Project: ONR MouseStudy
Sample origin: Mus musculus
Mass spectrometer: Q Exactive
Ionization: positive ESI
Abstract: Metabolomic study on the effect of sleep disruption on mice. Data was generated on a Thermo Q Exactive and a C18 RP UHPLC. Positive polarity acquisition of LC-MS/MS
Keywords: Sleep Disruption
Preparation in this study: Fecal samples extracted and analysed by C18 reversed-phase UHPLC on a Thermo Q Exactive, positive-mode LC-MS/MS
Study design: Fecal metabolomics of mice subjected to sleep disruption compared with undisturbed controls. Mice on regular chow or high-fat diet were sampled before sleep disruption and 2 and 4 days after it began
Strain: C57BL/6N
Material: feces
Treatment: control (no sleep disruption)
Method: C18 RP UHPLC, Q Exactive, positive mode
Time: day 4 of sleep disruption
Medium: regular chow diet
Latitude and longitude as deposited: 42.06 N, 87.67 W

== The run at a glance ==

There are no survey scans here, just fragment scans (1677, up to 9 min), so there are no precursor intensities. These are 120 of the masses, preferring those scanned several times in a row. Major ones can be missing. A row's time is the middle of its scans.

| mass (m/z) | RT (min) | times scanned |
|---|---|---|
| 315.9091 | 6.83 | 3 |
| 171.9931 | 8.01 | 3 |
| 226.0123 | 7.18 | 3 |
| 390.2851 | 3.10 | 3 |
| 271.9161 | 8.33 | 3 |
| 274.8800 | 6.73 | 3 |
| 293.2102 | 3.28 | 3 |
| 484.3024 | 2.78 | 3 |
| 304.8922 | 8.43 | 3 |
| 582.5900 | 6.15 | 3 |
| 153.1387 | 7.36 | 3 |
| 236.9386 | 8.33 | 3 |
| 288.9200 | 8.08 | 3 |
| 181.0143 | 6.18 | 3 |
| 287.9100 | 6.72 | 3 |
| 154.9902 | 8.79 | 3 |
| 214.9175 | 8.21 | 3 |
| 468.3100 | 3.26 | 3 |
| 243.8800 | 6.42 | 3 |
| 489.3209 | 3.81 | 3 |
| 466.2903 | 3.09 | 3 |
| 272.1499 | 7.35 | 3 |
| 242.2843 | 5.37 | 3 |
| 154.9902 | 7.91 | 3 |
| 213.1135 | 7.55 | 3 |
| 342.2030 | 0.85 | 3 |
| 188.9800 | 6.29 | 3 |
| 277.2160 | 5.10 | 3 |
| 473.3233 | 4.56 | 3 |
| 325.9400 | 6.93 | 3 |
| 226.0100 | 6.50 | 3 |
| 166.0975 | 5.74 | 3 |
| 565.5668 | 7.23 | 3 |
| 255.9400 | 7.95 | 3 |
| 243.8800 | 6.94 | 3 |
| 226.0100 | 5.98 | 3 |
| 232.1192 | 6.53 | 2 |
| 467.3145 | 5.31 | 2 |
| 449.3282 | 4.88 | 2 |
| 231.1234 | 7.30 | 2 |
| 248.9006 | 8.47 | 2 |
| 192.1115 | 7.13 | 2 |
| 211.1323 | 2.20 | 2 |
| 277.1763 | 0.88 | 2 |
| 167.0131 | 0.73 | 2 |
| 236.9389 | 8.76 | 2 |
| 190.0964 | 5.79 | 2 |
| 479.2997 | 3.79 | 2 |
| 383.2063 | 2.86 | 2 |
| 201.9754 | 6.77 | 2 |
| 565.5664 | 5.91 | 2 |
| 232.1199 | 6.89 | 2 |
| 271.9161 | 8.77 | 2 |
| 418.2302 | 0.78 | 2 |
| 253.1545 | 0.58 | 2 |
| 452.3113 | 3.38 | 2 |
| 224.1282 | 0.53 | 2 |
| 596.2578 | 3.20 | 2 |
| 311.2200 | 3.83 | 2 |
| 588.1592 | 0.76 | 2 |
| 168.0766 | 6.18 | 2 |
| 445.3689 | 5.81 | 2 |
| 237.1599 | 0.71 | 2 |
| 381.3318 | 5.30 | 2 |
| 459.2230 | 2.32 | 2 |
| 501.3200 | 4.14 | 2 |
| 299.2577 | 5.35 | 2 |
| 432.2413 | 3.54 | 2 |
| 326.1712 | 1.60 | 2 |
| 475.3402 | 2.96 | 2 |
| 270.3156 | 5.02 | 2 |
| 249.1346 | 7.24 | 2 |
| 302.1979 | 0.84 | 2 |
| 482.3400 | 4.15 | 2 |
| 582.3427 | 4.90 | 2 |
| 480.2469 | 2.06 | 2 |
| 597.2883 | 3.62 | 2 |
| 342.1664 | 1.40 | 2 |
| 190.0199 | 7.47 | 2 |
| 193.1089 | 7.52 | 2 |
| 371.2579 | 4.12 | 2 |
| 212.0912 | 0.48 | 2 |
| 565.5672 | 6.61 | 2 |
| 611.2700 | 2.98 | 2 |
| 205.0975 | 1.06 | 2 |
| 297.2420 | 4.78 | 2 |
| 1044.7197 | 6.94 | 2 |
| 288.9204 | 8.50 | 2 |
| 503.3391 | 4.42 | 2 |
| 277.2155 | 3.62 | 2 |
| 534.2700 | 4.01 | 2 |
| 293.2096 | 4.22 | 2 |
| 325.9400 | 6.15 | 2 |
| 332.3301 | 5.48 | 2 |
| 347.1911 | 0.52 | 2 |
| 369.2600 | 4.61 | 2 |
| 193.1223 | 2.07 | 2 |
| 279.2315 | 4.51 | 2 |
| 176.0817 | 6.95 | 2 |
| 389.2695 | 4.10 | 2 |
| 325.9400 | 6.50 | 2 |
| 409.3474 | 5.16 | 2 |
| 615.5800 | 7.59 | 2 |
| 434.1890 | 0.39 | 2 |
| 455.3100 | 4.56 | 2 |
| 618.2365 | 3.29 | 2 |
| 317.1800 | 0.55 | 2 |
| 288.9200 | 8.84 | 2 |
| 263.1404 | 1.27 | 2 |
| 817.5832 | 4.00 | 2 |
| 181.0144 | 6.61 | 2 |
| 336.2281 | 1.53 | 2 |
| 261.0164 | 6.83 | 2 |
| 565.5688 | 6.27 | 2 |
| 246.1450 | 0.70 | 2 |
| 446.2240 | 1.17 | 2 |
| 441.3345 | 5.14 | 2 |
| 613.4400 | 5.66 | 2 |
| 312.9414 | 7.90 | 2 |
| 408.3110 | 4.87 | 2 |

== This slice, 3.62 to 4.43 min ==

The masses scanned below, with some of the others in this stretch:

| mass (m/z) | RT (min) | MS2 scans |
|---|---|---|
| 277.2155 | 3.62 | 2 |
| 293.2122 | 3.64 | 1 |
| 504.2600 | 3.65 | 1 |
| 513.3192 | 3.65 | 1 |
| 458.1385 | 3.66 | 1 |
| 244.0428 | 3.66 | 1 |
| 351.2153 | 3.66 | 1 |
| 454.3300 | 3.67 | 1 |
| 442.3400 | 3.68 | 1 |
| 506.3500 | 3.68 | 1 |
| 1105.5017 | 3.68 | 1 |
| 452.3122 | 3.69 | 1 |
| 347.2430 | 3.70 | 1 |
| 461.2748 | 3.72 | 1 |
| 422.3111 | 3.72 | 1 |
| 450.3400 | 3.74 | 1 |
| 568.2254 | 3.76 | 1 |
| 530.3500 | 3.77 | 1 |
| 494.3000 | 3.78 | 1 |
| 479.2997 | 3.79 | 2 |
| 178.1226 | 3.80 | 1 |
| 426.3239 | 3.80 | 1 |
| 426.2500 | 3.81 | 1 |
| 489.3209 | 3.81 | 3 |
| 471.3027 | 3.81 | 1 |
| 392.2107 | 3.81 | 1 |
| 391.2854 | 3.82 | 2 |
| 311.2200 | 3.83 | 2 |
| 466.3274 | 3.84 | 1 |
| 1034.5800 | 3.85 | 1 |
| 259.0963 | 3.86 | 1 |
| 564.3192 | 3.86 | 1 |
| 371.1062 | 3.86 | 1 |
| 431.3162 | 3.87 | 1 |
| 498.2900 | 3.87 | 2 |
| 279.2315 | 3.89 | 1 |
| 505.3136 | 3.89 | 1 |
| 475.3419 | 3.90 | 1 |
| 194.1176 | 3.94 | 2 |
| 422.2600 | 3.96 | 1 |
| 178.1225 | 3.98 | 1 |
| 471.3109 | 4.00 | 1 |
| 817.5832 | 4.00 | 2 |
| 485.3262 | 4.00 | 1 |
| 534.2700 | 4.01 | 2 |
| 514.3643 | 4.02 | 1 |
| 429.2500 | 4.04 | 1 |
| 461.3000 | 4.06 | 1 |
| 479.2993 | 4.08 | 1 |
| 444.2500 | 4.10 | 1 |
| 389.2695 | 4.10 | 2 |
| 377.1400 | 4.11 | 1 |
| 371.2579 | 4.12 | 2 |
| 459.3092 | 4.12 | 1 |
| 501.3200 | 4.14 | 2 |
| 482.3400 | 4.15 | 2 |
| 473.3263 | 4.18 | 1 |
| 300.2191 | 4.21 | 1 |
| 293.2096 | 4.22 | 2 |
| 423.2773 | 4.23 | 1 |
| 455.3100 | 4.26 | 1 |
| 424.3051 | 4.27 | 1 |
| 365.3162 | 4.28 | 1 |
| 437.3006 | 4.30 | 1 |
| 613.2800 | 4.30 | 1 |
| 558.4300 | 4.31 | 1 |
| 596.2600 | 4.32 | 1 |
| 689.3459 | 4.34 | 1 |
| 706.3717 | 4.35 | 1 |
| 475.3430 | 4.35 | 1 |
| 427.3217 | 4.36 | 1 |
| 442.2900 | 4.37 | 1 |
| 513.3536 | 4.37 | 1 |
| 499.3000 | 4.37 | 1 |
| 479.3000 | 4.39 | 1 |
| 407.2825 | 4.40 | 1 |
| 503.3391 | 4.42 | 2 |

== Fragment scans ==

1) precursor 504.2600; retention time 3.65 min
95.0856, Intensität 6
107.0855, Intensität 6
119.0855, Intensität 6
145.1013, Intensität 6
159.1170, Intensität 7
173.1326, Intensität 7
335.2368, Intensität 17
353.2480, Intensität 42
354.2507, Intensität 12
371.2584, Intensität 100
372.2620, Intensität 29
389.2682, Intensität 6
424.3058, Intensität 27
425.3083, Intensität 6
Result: Best ion formula, uncertain: C24H42NO8S+.

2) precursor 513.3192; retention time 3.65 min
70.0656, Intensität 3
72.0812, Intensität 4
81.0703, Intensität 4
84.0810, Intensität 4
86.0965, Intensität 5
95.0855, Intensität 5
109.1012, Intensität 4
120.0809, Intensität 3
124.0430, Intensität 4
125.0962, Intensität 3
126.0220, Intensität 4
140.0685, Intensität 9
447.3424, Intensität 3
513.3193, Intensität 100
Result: Low-mass fragments fit 120.0809 C8H10N+, 109.1012 C8H13+, 95.0855 C7H11+, 86.0965 C5H12N+, 84.0810 C5H10N+, 81.0703 C6H9+, 72.0812 C4H10N+, 70.0656 C4H8N+. No confident formula. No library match.

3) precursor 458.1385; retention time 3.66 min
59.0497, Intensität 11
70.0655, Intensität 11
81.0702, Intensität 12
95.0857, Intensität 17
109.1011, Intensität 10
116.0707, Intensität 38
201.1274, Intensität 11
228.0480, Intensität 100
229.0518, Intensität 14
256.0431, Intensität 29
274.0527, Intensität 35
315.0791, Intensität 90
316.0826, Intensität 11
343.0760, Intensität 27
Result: Low-mass fragments fit 116.0707 C5H10NO2+, 109.1011 C8H13+, 95.0857 C7H11+, 81.0702 C6H9+, 70.0655 C4H8N+, 59.0497 C3H7O+. Formula candidates: C22H24N3O6S+ 0.22. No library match.

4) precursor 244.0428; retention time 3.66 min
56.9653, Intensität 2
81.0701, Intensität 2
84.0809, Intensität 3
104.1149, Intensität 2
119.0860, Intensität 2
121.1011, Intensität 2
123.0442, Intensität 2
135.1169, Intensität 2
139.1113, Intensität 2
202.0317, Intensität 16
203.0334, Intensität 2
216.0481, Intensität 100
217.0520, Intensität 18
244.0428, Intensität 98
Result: C13H10NO2S+; most likely C13H9NO2S as [M+H]+. No structure assigned. Estimated probability 0.71.
Peak assignments: 202.0317 C11H8NOS+ (C2H2O lost) | 216.0481 C12H10NOS+ (CO lost) | 244.0428 C13H10NO2S+ (precursor)

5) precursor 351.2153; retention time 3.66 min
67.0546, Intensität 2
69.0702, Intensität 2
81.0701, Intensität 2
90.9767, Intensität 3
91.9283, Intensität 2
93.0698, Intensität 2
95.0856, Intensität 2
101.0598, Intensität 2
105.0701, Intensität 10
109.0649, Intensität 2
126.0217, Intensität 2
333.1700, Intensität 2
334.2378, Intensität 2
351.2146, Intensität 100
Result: Best ion formula, uncertain: C20H31O5+. Estimated probability 0.70.
Peak assignments: 67.0546 C5H7+ | 69.0702 C5H9+ | 81.0701 C6H9+ | 93.0698 C7H9+ | 95.0856 C7H11+ | 101.0598 C5H9O2+ | 105.0701 C8H9+ | 109.0649 C7H9O+ | 351.2146 C20H31O5+ (precursor)

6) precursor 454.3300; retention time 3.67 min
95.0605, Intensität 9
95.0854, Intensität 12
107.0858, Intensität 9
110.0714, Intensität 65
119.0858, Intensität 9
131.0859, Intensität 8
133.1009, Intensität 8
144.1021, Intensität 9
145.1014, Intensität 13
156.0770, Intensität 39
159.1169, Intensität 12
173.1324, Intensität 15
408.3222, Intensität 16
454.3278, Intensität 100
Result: Low-mass fragments fit 173.1324 C13H17+, 159.1169 C12H15+, 145.1014 C11H13+, 133.1009 C10H13+, 131.0859 C10H11+, 119.0858 C9H11+, 107.0858 C8H11+, 95.0854 C7H11+, 95.0605 C5H7N2+. Formula candidates: C24H44N3O5+ 0.20. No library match.

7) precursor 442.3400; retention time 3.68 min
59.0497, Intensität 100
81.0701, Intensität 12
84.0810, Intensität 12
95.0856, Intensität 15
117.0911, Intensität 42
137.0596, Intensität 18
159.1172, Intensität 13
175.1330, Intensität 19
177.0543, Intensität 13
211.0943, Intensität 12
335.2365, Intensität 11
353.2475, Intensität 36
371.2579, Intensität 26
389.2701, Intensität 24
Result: [M+NH4]+ of C21H44O8, probably PPG (7), CC(O)COC(C)COC(C)COC(C)COC(C)COC(C)COC(C)CO. This scan alone may not settle the call. Estimated probability 0.76.
Peak assignments: 59.0497 C3H7O+ | 81.0701 C6H9+ | 95.0856 C7H11+ | 117.0911 C6H13O2+ | 137.0596 C8H9O2+ | 159.1172 C12H15+ | 175.1330 C9H19O3+
Structure candidates for C21H44O8 [M+NH4]+, most likely first: PPG (7), CC(O)COC(C)COC(C)COC(C)COC(C)COC(C)COC(C)CO (0.76) | something else (0.24)

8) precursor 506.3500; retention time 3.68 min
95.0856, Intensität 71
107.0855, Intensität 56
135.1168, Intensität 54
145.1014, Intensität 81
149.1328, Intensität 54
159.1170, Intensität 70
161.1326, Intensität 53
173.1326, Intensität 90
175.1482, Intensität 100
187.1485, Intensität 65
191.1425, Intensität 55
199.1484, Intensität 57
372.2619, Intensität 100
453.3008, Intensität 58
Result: Low-mass fragments fit 173.1326 C13H17+, 161.1326 C12H17+, 159.1170 C12H15+, 149.1328 C11H17+, 145.1014 C11H13+, 135.1168 C10H15+, 107.0855 C8H11+, 95.0856 C7H11+. No confident formula. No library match.

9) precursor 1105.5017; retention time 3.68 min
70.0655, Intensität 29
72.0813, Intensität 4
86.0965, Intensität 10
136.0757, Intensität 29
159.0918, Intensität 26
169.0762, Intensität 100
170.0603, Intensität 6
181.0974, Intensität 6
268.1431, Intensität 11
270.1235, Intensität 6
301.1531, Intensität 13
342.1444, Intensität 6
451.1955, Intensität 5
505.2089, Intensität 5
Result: Low-mass fragments fit 159.0918 C10H11N2+, 86.0965 C5H12N+, 70.0655 C4H8N+. No confident formula. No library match.

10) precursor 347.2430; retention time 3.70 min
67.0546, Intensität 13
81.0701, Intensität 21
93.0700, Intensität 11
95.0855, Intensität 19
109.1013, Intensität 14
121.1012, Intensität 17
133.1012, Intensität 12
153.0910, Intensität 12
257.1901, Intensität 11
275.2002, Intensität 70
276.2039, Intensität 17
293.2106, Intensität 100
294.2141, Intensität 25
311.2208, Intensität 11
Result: C18H35O6+; most likely C18H34O6 as [M+H]+. No structure assigned. Estimated probability 1.00. Class: Fatty Acyls.
Peak assignments: 67.0546 C5H7+ | 81.0701 C6H9+ | 93.0700 C7H9+ | 95.0855 C7H11+ | 109.1013 C8H13+ | 121.1012 C9H13+ | 133.1012 C10H13+ | 153.0910 C9H13O2+ | 257.1901 C18H25O+ | 275.2002 C18H27O2+ | 293.2106 C18H29O3+ (3 H2O lost) | 311.2208 C18H31O4+ (2 H2O lost)

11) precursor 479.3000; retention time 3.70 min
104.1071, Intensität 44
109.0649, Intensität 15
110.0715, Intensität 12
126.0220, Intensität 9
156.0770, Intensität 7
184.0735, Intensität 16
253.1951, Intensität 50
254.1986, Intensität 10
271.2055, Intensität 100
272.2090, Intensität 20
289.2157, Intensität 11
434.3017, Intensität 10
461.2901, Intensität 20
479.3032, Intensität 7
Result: C27H43O7+; most likely C27H42O7 as [M+H]+. No structure assigned. Estimated probability 0.92. Class: Steroids and steroid derivatives.
Peak assignments: 109.0649 C7H9O+ | 253.1951 C19H25+ | 271.2055 C19H27O+ | 289.2157 C19H29O2+ | 461.2901 C27H41O6+ (H2O lost) | 479.3032 C27H43O7+ (precursor)

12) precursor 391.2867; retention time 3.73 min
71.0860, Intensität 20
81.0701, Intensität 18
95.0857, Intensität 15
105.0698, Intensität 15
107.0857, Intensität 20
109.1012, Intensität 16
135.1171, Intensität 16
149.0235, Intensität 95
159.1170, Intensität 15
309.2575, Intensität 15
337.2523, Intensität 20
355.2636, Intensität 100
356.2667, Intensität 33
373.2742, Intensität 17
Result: Ion formula C24H39O4+; adduct and structure open. Estimated probability 1.00. Class: Steroids and steroid derivatives.
Peak assignments: 71.0860 C5H11+ | 81.0701 C6H9+ | 95.0857 C7H11+ | 105.0698 C8H9+ | 107.0857 C8H11+ | 109.1012 C8H13+ | 135.1171 C10H15+ | 149.0235 C8H5O3+ | 159.1170 C12H15+ | 309.2575 C23H33+ | 337.2523 C24H33O+ (3 H2O lost) | 355.2636 C24H35O2+ (2 H2O lost) | 373.2742 C24H37O3+ (H2O lost)
Structure candidates for C24H38O4 [M+H]+, most likely first: CC(CCC(=O)O)C1CCC2C3CC(=O)C4CC(O)CCC4(C)C3CCC12C (0.11) | 3beta-Hydroxy-11-oxo-5beta-cholan-24-oic Acid, CC(CCC(=O)O)C1CCC2C3CCC4CC(O)CCC4(C)C3C(=O)CC12C (0.06) | 3beta,7beta-Dihydroxychol-5-en-24-oic Acid, CC(CCC(=O)O)C1CCC2C3C(O)C=C4CC(O)CCC4(C)C3CCC12C (0.06) | 3alpha,12beta-Dihydroxy-5beta-chol-9(11)-en-24-oic Acid, CC(CCC(=O)O)C1CCC2C3CCC4CC(O)CCC4(C)C3=CC(O)C12C (0.05) | CC(CCC(=O)O)C1CCC2C3C4OC4C4CC(O)CCC4(C)C3CCC12C (0.03) | something else (0.69)

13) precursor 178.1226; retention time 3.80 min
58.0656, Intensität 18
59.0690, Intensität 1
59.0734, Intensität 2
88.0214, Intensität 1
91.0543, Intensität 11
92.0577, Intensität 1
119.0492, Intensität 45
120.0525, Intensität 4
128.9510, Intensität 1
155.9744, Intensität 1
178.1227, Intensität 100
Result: Ion formula C11H16NO+; adduct and structure open. Estimated probability 1.00. Class: Benzene and substituted derivatives.
Peak assignments: 58.0656 C3H8N+ | 91.0543 C7H7+ (C4H9NO lost) | 119.0492 C8H7O+ (C3H9N lost) | 178.1227 C11H16NO+ (precursor)
Structure candidates for C11H16NO [M]+, most likely first: (3-formylphenyl)methyl-trimethylazanium, C[N+](C)(C)Cc1cccc(C=O)c1 (0.34) | (2-formylphenyl)methyl-trimethylazanium, C[N+](C)(C)Cc1ccccc1C=O (0.27) | trimethyl(phenacyl)azanium, C[N+](C)(C)CC(=O)c1ccccc1 (0.16) | (4-formylphenyl)methyl-trimethylazanium, C[N+](C)(C)Cc1ccc(C=O)cc1 (0.04) | something else (0.19)

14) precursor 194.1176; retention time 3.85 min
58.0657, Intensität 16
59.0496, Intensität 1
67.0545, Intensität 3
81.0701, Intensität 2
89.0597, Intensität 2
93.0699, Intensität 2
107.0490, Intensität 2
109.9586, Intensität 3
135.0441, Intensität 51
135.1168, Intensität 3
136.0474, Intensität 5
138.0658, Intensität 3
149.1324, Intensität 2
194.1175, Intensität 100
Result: Ion formula C11H16NO2+; adduct and structure open. Estimated probability 1.00.
Peak assignments: 58.0657 C3H8N+ | 67.0545 C5H7+ | 81.0701 C6H9+ | 93.0699 C7H9+ | 107.0490 C7H7O+ (C4H9NO lost) | 135.0441 C8H7O2+ (C3H9N lost) | 135.1168 C10H15+ (CHNO2 lost) | 194.1175 C11H16NO2+ (precursor)
Structure candidates for C11H16NO2 [M]+, most likely first: (4-carboxyphenyl)methyl-trimethylazanium, C[N+](C)(C)Cc1ccc(C(=O)O)cc1 (0.15) | something else (0.85)

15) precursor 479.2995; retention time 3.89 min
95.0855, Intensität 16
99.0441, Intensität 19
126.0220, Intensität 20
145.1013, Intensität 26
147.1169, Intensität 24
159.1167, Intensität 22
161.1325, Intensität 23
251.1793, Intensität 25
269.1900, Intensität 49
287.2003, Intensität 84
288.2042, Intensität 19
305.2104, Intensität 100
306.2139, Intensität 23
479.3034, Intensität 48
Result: C27H43O7+; most likely C27H42O7 as [M+H]+. No structure assigned. Estimated probability 0.95. Class: Steroids and steroid derivatives.
Peak assignments: 95.0855 C7H11+ | 99.0441 C5H7O2+ | 145.1013 C11H13+ | 147.1169 C11H15+ | 159.1167 C12H15+ | 161.1325 C12H17+ | 251.1793 C19H23+ | 269.1900 C19H25O+ | 287.2003 C19H27O2+ | 305.2104 C19H29O3+ | 479.3034 C27H43O7+ (precursor)

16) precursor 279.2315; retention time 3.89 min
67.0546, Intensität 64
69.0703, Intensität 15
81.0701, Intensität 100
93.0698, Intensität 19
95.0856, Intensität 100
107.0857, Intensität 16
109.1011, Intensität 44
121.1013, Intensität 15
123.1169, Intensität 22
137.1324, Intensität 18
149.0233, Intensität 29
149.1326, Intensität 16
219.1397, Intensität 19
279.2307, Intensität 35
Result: Ion formula C18H31O2+; adduct and structure open. Estimated probability 1.00. Class: Fatty Acyls.
Peak assignments: 67.0546 C5H7+ | 69.0703 C5H9+ | 81.0701 C6H9+ | 93.0698 C7H9+ | 95.0856 C7H11+ | 107.0857 C8H11+ | 109.1011 C8H13+ | 121.1013 C9H13+ | 123.1169 C9H15+ | 137.1324 C10H17+ | 149.1326 C11H17+ | 279.2307 C18H31O2+ (precursor)

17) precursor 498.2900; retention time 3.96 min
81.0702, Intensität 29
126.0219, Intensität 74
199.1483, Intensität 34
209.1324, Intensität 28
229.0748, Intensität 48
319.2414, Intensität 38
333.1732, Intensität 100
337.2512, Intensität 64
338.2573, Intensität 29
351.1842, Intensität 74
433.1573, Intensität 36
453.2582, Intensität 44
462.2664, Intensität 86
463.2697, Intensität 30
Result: [M+H-H2O]+ of C26H45NO7S: Taurocholic acid, CC(CCC(=O)NCCS(=O)(=O)O)C1CCC2C3C(O)CC4CC(O)CCC4(C)C3CC(O)C12C, or an isomer much like it. Estimated probability 0.93. Class: Steroids and steroid derivatives.
Peak assignments: 81.0702 C6H9+ | 126.0219 C2H8NO3S+ | 199.1483 C15H19+ | 209.1324 C16H17+ | 229.0748 C7H17O6S+ | 319.2414 C24H31+ | 333.1732 C16H29O5S+ | 337.2512 C24H33O+ | 351.1842 C16H31O6S+ | 462.2664 C26H40NO4S+ (2 H2O lost)
Structure candidates for C26H45NO7S [M+H-H2O]+, most likely first: Taurocholic acid, CC(CCC(=O)NCCS(=O)(=O)O)C1CCC2C3C(O)CC4CC(O)CCC4(C)C3CC(O)C12C (0.20) | CC(CCC(=O)NCCS(=O)(=O)O)C1CCC2C3(O)CCC4CC(O)CCC4(C)C3CC(O)C12C (0.07) | taurohyocholic acid, CC(CCC(=O)NCCS(=O)(=O)O)C1CCC2C3C(O)C(O)C4CC(O)CCC4(C)C3CCC12C (0.03) | something else (0.70)

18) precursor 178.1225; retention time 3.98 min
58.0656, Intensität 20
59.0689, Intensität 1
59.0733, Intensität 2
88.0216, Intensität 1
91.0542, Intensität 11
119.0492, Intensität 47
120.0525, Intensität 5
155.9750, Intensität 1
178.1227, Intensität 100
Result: Ion formula C11H16NO+; adduct and structure open. Estimated probability 1.00. Class: Benzene and substituted derivatives.
Peak assignments: 58.0656 C3H8N+ | 91.0542 C7H7+ (C4H9NO lost) | 119.0492 C8H7O+ (C3H9N lost) | 178.1227 C11H16NO+ (precursor)
Structure candidates for C11H16NO [M]+, most likely first: (3-formylphenyl)methyl-trimethylazanium, C[N+](C)(C)Cc1cccc(C=O)c1 (0.34) | (2-formylphenyl)methyl-trimethylazanium, C[N+](C)(C)Cc1ccccc1C=O (0.27) | trimethyl(phenacyl)azanium, C[N+](C)(C)CC(=O)c1ccccc1 (0.16) | (4-formylphenyl)methyl-trimethylazanium, C[N+](C)(C)Cc1ccc(C=O)cc1 (0.04) | something else (0.19)

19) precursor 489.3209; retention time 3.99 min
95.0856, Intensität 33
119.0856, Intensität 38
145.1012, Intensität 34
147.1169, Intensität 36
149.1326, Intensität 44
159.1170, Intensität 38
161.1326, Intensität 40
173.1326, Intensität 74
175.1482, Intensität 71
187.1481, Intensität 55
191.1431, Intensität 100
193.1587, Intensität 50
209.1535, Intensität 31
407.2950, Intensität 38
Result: Level 3: related to the [M+H]+ ion of ilexgeninA, CC1CCC2(C(=O)O)CCC3(C)C(=CCC4C5(C)CCC(O)C(C)(C(=O)O)C5CCC43C)C2C1(C)O, with -CH2 (-14.0157 Da). That gives C29H44O6 ([M+H]+). The scaffold is a hypothesis.
Peak assignments: 95.0856 C7H11+ | 119.0856 C9H11+ | 145.1012 C11H13+ | 147.1169 C11H15+ | 149.1326 C11H17+ | 159.1170 C12H15+ | 161.1326 C12H17+ | 173.1326 C13H17+ | 175.1482 C13H19+ | 187.1481 C14H19+ | 193.1587 C13H21O+ | 407.2950 C28H39O2+

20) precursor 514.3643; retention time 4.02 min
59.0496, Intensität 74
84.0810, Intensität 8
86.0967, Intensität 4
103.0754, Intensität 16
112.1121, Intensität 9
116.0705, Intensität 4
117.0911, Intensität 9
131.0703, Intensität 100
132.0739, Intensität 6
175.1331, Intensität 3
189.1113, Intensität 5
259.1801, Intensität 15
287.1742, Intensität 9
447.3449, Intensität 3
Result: Low-mass fragments fit 112.1121 C7H14N+, 84.0810 C5H10N+, 59.0496 C3H7O+. Formula candidates: C30H48N3O4+ 0.13. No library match.

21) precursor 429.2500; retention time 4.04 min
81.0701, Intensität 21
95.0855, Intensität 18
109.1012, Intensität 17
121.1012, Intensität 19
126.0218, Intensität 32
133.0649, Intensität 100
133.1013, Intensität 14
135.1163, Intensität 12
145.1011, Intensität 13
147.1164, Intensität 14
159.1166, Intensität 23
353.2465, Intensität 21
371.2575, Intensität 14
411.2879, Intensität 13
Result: Best ion formula, uncertain: C22H37O8+. This scan alone may not settle the call. Estimated probability 0.71.
Peak assignments: 81.0701 C6H9+ | 95.0855 C7H11+ | 109.1012 C8H13+ | 121.1012 C9H13+ | 133.0649 C9H9O+ | 133.1013 C10H13+ | 135.1163 C10H15+ | 145.1011 C11H13+ | 147.1164 C11H15+ | 159.1166 C12H15+

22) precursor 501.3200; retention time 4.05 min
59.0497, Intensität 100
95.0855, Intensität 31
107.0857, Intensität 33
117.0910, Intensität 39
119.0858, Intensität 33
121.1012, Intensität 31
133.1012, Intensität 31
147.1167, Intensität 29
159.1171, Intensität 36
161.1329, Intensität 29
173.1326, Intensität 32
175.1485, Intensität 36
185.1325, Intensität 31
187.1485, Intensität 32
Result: C30H45O6+; most likely C30H44O6 as [M+H]+. No structure assigned. Estimated probability 0.82.
Peak assignments: 59.0497 C3H7O+ | 95.0855 C7H11+ | 107.0857 C8H11+ | 117.0910 C6H13O2+ | 119.0858 C9H11+ | 121.1012 C9H13+ | 133.1012 C10H13+ | 147.1167 C11H15+ | 159.1171 C12H15+ | 161.1329 C12H17+ | 173.1326 C13H17+ | 175.1485 C13H19+ | 185.1325 C14H17+ | 187.1485 C14H19+

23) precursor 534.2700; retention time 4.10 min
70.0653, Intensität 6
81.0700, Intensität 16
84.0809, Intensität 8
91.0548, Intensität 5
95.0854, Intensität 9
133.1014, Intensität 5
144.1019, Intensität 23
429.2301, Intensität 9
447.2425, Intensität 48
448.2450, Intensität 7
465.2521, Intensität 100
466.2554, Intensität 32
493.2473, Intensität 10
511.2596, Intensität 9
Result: Low-mass fragments fit 133.1014 C10H13+, 95.0854 C7H11+, 84.0809 C5H10N+, 81.0700 C6H9+, 70.0653 C4H8N+. Formula candidates: C28H40NO9+ 0.21. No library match.

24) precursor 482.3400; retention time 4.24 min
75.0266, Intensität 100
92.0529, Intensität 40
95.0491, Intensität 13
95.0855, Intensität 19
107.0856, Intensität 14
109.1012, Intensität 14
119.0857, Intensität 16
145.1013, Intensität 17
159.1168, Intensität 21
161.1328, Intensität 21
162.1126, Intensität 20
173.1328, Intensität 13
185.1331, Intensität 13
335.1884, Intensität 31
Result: Low-mass fragments fit 173.1328 C13H17+, 161.1328 C12H17+, 159.1168 C12H15+, 145.1013 C11H13+, 119.0857 C9H11+, 109.1012 C8H13+, 107.0856 C8H11+, 95.0855 C7H11+. No confident formula. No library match.

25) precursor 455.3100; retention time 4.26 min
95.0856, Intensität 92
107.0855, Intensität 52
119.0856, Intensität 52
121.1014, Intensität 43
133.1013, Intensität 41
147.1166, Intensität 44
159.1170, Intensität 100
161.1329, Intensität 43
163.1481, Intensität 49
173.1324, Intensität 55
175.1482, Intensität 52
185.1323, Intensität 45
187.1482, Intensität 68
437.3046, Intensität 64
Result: Low-mass fragments fit 173.1324 C13H17+, 163.1481 C12H19+, 161.1329 C12H17+, 159.1170 C12H15+, 147.1166 C11H15+, 133.1013 C10H13+, 121.1014 C9H13+, 119.0856 C9H11+, 107.0855 C8H11+, 95.0856 C7H11+. Formula candidates: C24H43N2O6+ 0.11. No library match.

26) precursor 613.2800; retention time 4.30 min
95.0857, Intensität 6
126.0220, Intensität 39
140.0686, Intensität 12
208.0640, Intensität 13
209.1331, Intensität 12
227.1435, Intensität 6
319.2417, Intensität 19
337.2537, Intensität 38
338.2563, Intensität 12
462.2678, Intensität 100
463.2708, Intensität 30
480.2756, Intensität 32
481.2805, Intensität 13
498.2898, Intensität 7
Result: [M+NH4]+ of C26H45NO10S2; a weak lead is 3-Sulfocholyltaurine, CC(CCC(=O)NCCS(=O)(=O)O)C1CCC2C3C(O)CC4CC(OS(=O)(=O)O)CCC4(C)C3CC(O)C12C or something close to it. Estimated probability 0.52. Class: Steroids and steroid derivatives.
Peak assignments: 95.0857 C7H11+ | 126.0220 C2H8NO3S+ | 208.0640 C7H14NO4S+ | 227.1435 C16H19O+ | 498.2898 C23H48NO6S2+
Structure candidates for C26H45NO10S2 [M+NH4]+, most likely first: 3-Sulfocholyltaurine, CC(CCC(=O)NCCS(=O)(=O)O)C1CCC2C3C(O)CC4CC(OS(=O)(=O)O)CCC4(C)C3CC(O)C12C (0.28) | CC(CCC(=O)NCCS(=O)(=O)O)C1CCC2C3C(OS(=O)(=O)O)CC4CC(O)CCC4(C)C3CC(O)C12C (0.14) | CC(CCC(=O)NCCS(=O)(=O)O)C1CCC2C3C(O)CC4CC(O)CCC4(C)C3CC(OS(=O)(=O)O)C12C (in silico) (0.03) | something else (0.55)

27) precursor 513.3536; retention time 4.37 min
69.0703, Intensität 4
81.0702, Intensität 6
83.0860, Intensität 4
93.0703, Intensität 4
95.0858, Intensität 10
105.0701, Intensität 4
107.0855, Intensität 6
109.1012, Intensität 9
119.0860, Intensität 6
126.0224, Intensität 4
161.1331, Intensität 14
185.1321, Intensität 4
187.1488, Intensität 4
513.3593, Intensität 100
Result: Low-mass fragments fit 161.1331 C12H17+, 119.0860 C9H11+, 109.1012 C8H13+, 107.0855 C8H11+, 105.0701 C8H9+, 95.0858 C7H11+, 93.0703 C7H9+, 83.0860 C6H11+, 81.0702 C6H9+, 69.0703 C5H9+. Formula candidates: C27H49N2O7+ 0.21. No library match.

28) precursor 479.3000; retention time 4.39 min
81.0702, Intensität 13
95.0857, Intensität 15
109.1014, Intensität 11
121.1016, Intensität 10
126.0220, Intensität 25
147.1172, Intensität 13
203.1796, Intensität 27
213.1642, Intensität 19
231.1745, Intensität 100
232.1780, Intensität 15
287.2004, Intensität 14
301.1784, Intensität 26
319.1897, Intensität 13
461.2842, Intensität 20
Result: Best ion formula, uncertain: C27H43O7+. Estimated probability 0.83.
Peak assignments: 81.0702 C6H9+ | 95.0857 C7H11+ | 109.1014 C8H13+ | 121.1016 C9H13+ | 147.1172 C11H15+ | 203.1796 C15H23+ | 213.1642 C16H21+ | 231.1745 C16H23O+ | 287.2004 C19H27O2+ | 301.1784 C19H25O3+ | 319.1897 C19H27O4+

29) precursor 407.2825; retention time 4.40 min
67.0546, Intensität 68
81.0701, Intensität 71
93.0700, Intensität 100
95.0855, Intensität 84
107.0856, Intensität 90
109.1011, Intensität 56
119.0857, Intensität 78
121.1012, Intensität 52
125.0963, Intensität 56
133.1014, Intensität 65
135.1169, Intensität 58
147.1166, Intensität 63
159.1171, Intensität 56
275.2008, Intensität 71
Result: Best ion formula, uncertain: C24H39O5+. This scan alone may not settle the call. Estimated probability 0.76.
Peak assignments: 67.0546 C5H7+ | 81.0701 C6H9+ | 93.0700 C7H9+ | 95.0855 C7H11+ | 107.0856 C8H11+ | 109.1011 C8H13+ | 119.0857 C9H11+ | 121.1012 C9H13+ | 125.0963 C8H13O+ | 133.1014 C10H13+ | 135.1169 C10H15+ | 147.1166 C11H15+ | 159.1171 C12H15+ | 275.2008 C18H27O2+

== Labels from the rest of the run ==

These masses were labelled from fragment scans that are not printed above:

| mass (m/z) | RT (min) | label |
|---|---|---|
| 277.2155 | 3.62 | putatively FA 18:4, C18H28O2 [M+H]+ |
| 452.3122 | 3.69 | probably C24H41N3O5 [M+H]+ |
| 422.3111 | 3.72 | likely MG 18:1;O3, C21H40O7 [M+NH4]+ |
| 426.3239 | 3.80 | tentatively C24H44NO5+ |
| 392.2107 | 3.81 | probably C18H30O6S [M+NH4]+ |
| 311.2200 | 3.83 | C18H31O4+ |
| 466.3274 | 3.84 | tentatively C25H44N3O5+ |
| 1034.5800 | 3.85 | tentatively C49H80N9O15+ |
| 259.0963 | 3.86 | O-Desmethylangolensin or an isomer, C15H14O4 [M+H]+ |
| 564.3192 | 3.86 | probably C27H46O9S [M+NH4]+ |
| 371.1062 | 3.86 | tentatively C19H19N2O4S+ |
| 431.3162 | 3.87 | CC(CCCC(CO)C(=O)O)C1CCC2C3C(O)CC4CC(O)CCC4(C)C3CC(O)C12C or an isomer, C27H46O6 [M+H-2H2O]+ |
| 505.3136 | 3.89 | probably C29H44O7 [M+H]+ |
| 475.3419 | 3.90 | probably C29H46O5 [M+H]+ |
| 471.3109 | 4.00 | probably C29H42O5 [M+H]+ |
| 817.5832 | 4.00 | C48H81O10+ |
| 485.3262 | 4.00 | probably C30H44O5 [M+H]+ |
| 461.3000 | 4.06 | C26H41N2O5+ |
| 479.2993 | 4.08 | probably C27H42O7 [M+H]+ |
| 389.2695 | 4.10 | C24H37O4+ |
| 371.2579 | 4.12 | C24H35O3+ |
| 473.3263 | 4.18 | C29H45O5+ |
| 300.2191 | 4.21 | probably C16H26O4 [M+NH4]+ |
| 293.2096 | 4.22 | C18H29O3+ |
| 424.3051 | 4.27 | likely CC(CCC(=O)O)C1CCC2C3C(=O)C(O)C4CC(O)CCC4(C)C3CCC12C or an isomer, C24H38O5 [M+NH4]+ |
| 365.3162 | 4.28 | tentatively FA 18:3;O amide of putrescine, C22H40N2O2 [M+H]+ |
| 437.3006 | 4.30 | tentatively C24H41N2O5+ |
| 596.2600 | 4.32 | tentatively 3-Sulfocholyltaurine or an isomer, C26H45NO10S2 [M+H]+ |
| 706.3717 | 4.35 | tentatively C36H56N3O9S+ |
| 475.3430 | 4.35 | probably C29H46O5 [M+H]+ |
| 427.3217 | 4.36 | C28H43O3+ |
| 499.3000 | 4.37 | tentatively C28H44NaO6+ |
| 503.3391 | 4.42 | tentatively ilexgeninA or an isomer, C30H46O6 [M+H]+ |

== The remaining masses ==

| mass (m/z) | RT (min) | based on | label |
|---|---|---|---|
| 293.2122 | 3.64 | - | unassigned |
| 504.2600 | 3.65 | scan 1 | tentatively C24H42NO8S+ |
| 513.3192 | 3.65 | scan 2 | unassigned |
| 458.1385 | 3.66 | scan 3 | unassigned |
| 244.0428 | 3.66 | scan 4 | probably C13H9NO2S [M+H]+ |
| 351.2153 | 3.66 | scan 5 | tentatively C20H31O5+ |
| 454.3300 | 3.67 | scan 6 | unassigned |
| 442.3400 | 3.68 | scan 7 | likely PPG (7), C21H44O8 [M+NH4]+, usually a lab contaminant |
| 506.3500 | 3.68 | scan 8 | unassigned |
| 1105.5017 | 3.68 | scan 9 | unassigned |
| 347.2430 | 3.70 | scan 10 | probably C18H34O6 [M+H]+ |
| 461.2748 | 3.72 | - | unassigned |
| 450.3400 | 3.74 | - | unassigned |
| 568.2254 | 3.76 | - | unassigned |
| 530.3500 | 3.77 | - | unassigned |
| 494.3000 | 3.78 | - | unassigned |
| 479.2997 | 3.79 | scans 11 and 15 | probably C27H42O7 [M+H]+ |
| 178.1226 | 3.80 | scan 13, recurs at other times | C11H16NO+ (perhaps background, or a peak's tail) |
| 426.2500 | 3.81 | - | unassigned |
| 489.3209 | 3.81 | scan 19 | probably C29H44O6 [M+H]+ |
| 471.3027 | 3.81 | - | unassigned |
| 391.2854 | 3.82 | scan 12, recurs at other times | C24H39O4+ (perhaps background, or a peak's tail) |
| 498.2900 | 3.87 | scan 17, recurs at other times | Taurocholic acid or an isomer, C26H45NO7S [M+H-H2O]+ (perhaps background, or a peak's tail) |
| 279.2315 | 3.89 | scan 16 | C18H31O2+ |
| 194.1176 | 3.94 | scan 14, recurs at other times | C11H16NO2+ (perhaps background, or a peak's tail) |
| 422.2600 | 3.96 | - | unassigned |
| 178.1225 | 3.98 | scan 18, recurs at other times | C11H16NO+ (perhaps background, or a peak's tail) |
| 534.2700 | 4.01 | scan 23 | unassigned |
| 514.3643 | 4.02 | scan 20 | unassigned |
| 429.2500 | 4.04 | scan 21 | tentatively C22H37O8+ |
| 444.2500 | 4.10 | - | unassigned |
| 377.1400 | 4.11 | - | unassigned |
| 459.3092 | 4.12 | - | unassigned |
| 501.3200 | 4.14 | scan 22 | probably C30H44O6 [M+H]+ |
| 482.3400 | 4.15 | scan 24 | unassigned |
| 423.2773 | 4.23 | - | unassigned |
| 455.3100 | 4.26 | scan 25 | unassigned |
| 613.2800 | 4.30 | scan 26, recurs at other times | tentatively 3-Sulfocholyltaurine or an isomer, C26H45NO10S2 [M+NH4]+ (perhaps background, or a peak's tail) |
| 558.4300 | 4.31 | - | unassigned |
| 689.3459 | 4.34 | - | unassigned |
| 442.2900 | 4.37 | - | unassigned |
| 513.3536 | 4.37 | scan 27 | unassigned |
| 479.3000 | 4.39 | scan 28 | tentatively C27H43O7+ |
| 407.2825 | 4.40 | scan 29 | tentatively C24H39O5+ |